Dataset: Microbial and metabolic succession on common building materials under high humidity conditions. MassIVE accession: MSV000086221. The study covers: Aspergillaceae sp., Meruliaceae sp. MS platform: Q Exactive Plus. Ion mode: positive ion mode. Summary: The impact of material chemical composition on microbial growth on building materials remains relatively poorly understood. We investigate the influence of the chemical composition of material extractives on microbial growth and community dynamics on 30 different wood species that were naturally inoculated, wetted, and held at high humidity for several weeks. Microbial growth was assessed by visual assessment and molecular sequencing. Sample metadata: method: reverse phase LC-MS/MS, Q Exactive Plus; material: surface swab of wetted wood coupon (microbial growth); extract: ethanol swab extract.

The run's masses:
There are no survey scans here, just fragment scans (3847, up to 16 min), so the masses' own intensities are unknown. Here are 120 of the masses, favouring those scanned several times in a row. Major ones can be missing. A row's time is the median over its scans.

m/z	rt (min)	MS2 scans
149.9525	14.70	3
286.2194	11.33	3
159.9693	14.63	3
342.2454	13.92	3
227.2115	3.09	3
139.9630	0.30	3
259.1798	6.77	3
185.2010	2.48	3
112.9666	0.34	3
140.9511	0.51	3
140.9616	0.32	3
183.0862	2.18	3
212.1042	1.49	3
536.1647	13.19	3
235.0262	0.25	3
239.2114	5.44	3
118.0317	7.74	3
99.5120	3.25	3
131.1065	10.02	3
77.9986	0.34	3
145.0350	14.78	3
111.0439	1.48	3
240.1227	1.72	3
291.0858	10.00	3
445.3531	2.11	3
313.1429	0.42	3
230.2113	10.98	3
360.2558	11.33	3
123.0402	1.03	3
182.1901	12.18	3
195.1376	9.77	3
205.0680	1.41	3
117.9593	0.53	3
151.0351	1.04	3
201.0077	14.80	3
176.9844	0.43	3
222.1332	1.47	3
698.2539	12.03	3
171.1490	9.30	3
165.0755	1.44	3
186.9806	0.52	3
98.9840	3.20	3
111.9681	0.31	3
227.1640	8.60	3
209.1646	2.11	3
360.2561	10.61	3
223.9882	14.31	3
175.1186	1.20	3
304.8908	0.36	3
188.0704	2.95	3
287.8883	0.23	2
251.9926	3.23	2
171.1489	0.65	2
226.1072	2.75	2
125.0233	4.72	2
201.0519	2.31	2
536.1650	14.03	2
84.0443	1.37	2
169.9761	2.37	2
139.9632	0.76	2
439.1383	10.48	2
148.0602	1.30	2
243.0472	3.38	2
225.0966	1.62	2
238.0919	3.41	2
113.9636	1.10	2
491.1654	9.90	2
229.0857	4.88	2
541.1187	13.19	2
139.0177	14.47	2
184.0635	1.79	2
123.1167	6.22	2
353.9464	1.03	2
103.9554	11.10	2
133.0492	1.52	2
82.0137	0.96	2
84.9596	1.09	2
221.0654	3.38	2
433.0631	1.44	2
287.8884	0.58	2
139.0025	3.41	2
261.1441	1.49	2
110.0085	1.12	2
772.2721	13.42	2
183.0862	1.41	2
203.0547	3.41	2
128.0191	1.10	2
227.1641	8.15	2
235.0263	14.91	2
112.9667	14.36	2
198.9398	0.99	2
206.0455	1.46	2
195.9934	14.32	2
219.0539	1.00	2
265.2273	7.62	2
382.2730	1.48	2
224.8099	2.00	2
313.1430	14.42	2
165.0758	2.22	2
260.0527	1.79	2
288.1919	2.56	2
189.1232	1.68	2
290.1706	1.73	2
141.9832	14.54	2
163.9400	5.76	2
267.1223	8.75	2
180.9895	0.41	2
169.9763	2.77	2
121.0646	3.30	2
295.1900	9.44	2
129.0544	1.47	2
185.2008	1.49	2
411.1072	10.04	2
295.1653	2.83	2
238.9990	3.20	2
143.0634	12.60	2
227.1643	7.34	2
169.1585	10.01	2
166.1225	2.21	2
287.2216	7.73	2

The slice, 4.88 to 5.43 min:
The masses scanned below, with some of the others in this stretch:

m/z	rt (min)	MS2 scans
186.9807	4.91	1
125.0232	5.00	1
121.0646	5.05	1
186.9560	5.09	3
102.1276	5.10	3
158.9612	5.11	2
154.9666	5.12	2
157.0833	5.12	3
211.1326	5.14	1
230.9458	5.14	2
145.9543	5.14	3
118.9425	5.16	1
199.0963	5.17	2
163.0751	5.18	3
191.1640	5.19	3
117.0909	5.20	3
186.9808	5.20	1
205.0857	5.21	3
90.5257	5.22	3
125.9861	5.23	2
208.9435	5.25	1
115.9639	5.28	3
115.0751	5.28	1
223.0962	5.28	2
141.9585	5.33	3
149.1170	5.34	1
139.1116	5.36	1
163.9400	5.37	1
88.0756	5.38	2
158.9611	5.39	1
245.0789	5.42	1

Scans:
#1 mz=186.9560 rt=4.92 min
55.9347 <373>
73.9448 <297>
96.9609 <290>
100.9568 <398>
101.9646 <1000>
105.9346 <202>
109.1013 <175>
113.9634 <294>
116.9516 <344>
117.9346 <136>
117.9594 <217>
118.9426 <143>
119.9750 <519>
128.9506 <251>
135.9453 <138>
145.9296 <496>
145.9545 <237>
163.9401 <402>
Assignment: Likely inorganic or metal-containing ion.

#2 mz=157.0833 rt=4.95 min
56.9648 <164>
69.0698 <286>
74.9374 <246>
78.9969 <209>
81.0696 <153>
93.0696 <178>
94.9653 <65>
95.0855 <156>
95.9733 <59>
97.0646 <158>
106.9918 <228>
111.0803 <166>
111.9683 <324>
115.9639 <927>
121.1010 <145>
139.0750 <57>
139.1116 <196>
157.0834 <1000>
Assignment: Best ion formula, uncertain: C6H14NaO3+. A better scan would help confirm this. Some main peaks are unassigned, so the spectrum may be mixed.

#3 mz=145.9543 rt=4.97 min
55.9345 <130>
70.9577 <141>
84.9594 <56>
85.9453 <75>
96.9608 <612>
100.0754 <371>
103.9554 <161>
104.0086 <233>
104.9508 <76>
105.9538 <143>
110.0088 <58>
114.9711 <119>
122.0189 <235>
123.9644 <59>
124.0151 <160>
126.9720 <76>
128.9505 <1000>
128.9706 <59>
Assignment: Likely inorganic or metal-containing ion.

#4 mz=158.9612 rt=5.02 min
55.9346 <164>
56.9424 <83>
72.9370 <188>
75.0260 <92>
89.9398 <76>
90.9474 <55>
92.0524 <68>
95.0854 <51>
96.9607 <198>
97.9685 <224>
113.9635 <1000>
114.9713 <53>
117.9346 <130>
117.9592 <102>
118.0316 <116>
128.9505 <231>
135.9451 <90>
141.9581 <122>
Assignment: Likely inorganic or metal-containing ion.

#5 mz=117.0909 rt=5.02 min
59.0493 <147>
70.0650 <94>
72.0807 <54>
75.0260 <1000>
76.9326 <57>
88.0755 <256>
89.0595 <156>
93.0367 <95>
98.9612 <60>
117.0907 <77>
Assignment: Best ion formula, uncertain: C6H13O2+. Some main peaks are unassigned, so the spectrum may be mixed.

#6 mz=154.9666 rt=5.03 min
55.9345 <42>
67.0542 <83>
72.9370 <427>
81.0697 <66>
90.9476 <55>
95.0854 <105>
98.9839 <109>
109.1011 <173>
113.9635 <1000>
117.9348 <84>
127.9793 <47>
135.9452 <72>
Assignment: Likely inorganic or metal-containing ion.

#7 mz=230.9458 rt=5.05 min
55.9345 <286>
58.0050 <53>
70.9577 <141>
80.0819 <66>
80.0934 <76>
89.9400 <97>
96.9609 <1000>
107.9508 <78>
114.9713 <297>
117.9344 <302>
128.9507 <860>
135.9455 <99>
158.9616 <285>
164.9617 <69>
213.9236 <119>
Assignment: Likely inorganic or metal-containing ion.

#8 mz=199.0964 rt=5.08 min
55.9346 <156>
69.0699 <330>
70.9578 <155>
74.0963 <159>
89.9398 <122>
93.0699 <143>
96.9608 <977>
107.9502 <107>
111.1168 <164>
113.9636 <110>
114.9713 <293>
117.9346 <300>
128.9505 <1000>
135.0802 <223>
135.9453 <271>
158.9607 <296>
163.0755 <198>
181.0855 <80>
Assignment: Composition C10H15O4+; not identified further. Some main peaks are unassigned, so the spectrum may be mixed.

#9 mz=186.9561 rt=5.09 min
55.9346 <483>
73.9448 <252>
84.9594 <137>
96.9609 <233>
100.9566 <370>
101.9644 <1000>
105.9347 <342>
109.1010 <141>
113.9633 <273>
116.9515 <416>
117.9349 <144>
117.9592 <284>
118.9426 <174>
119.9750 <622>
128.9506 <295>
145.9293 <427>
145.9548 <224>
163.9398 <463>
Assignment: Likely inorganic or metal-containing ion.

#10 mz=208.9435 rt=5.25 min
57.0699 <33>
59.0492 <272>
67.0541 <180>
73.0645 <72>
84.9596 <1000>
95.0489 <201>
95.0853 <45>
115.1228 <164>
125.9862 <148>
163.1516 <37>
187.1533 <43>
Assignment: Likely inorganic or metal-containing ion.

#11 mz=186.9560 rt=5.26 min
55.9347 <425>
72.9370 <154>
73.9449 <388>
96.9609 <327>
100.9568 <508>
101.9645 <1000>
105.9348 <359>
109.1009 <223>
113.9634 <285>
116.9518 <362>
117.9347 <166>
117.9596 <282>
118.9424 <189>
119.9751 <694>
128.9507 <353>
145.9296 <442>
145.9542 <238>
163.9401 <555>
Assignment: Likely inorganic or metal-containing ion.

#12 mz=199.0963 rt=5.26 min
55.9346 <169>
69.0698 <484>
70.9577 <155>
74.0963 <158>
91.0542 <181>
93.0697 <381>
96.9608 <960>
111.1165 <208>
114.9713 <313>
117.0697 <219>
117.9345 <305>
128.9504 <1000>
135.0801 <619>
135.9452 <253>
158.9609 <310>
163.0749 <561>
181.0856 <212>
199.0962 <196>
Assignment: Composition C10H15O4+; not identified further. Some main peaks are unassigned, so the spectrum may be mixed.

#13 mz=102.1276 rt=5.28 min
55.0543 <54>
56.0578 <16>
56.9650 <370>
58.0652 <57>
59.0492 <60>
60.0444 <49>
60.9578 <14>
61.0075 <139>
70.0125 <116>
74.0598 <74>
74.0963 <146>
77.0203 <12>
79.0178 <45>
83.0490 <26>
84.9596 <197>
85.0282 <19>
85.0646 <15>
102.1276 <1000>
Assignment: Composition C6H16N+; not identified further.

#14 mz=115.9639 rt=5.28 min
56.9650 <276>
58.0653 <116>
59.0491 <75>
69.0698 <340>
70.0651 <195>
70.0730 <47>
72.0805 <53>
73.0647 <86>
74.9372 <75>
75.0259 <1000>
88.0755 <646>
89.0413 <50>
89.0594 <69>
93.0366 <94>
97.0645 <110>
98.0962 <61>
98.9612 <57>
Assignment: No formula scored well. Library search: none.

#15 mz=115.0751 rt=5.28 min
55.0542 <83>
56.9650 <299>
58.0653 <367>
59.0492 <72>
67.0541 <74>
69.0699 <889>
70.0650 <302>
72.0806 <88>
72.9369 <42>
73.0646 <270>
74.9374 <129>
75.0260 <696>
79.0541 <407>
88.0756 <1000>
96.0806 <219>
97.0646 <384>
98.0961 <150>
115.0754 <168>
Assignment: Precursor loses H2O to 97.0646, 2 H2O to 79.0541, C2H2O to 73.0646, CH2O2 to 69.0699. Low-mass fragments fit 97.0646 C6H9O+, 73.0646 C4H9O+, 70.0650 C4H8N+, 69.0699 C5H9+, 67.0541 C5H7+, 59.0492 C3H7O+, 58.0653 C3H8N+, 55.0542 C4H7+. No formula scored well. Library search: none.

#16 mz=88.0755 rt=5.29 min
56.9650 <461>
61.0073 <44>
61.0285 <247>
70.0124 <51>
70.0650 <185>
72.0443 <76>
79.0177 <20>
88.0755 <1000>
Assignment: Likely formula C4H9NO ([M+H]+, ion C4H10NO+).

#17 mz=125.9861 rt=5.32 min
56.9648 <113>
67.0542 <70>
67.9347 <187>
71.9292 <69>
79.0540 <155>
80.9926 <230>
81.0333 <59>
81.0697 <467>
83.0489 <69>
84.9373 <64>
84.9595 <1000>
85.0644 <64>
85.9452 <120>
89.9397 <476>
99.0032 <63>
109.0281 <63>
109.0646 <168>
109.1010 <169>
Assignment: No formula scored well. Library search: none.

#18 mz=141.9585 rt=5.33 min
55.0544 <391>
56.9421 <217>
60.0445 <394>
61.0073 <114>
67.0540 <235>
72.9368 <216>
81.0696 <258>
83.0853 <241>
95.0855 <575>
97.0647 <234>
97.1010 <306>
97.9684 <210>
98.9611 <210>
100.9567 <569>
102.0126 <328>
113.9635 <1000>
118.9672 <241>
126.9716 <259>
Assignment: Reads as iron adduct ion (FeC3H4NO2+).

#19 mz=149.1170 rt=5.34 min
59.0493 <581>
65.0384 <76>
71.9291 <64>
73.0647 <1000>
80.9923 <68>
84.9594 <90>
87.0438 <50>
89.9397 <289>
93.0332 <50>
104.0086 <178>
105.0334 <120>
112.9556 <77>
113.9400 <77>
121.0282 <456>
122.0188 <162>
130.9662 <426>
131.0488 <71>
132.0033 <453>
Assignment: Likely formula C7H16O3 ([M+H]+, ion C7H17O3+).

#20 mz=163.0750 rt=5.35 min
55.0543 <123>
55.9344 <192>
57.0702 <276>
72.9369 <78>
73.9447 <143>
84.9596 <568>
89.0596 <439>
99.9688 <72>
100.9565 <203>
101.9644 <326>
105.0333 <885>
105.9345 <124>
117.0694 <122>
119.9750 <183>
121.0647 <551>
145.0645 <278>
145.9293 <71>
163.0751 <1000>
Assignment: Likely formula C10H10O2 ([M+H]+, ion C10H11O2+).

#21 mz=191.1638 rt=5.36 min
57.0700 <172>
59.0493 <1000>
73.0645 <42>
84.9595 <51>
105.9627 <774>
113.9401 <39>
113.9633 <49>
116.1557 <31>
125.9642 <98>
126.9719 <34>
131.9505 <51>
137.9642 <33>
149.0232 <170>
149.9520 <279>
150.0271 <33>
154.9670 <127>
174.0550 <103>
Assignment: Likely formula C10H22O3 ([M+H]+, ion C10H23O3+). Some main peaks are unassigned, so the spectrum may be mixed.

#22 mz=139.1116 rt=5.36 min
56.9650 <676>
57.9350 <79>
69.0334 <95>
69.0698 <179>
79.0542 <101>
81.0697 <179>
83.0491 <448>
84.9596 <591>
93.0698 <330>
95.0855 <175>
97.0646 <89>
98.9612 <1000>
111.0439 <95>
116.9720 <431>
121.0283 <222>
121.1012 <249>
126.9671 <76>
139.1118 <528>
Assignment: Composition C9H15O+; not identified further. Some main peaks are unassigned, so the spectrum may be mixed.

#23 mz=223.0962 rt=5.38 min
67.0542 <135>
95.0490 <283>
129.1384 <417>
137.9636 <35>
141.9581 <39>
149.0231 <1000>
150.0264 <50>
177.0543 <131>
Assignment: Likely Diethyl phthalate, CCOC(=O)c1ccccc1C(=O)OCC (C12H14O4, [M+H]+). Class: Benzene and substituted derivatives.
Peak formulas, by exact mass: m/z 67.0542 C5H7+ | m/z 95.0490 C6H7O+ | m/z 149.0231 C8H5O3+ (loss of C4H10O) | m/z 177.0543 C10H9O3+ (loss of C2H6O)
Ranked candidates for C12H14O4 [M+H]+: 0.78 Diethyl phthalate, CCOC(=O)c1ccccc1C(=O)OCC | 0.22 something else

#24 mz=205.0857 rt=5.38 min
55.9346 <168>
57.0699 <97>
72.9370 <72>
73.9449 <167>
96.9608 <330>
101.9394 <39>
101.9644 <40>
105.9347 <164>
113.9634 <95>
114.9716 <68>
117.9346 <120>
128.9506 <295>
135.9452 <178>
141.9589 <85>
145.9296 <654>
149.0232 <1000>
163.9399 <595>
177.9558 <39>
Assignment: [M+H-H2O]+ of C12H14O4; best candidate, uncertain: Monobutyl phthalate, CCCCOC(=O)c1ccccc1C(=O)O. Some main peaks are unassigned, so the spectrum may be mixed.

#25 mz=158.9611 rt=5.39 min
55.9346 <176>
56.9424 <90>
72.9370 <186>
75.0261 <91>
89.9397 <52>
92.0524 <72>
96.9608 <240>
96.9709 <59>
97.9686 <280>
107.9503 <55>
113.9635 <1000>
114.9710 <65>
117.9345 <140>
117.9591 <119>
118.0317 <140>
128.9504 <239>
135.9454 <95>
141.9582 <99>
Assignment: Likely inorganic or metal-containing ion.

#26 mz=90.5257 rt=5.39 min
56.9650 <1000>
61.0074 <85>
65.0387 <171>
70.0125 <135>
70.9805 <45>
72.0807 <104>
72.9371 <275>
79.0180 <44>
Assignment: No formula scored well. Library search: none.

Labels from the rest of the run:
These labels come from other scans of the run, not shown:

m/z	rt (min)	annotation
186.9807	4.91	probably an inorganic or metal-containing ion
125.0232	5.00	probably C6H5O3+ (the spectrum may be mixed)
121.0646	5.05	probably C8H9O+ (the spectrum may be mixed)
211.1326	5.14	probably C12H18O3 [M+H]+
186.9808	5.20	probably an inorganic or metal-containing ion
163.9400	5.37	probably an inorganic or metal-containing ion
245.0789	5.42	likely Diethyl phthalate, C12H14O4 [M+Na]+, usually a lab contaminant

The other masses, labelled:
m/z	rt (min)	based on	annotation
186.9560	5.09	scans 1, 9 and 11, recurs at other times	probably an inorganic or metal-containing ion (perhaps background, or a peak's tail)
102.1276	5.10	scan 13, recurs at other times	probably C6H16N+ (perhaps background, or a peak's tail)
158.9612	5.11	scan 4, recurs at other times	probably an inorganic or metal-containing ion (perhaps background, or a peak's tail)
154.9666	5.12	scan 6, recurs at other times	probably an inorganic or metal-containing ion (perhaps background, or a peak's tail)
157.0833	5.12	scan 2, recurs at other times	tentatively C6H14NaO3+ (the spectrum may be mixed) (perhaps background, or a peak's tail)
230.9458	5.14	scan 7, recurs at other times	probably an inorganic or metal-containing ion (perhaps background, or a peak's tail)
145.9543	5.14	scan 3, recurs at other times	probably an inorganic or metal-containing ion (perhaps background, or a peak's tail)
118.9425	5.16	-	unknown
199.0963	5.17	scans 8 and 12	probably C10H15O4+ (the spectrum may be mixed)
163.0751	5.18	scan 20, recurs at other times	probably C10H10O2 [M+H]+ (perhaps background, or a peak's tail)
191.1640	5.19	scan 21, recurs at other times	probably C10H22O3 [M+H]+ (the spectrum may be mixed) (perhaps background, or a peak's tail)
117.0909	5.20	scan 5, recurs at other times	tentatively C6H13O2+ (the spectrum may be mixed) (perhaps background, or a peak's tail)
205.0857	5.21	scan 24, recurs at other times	tentatively Monobutyl phthalate, C12H14O4 [M+H-H2O]+ (the spectrum may be mixed), usually a lab contaminant (perhaps background, or a peak's tail)
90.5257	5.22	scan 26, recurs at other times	unknown (perhaps background, or a peak's tail)
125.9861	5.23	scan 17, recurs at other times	unknown (perhaps background, or a peak's tail)
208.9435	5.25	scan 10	probably an inorganic or metal-containing ion
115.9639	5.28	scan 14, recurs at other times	unknown (perhaps background, or a peak's tail)
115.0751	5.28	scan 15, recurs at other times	unknown (perhaps background, or a peak's tail)
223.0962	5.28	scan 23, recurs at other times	likely Diethyl phthalate, C12H14O4 [M+H]+, usually a lab contaminant (perhaps background, or a peak's tail)
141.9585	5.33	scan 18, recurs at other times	probably an iron adduct ion (perhaps background, or a peak's tail)
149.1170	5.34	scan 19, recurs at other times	probably C7H16O3 [M+H]+ (perhaps background, or a peak's tail)
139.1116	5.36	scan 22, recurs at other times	probably C9H15O+ (the spectrum may be mixed) (perhaps background, or a peak's tail)
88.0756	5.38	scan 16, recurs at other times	probably C4H9NO [M+H]+ (perhaps background, or a peak's tail)
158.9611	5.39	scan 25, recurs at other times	probably an inorganic or metal-containing ion (perhaps background, or a peak's tail)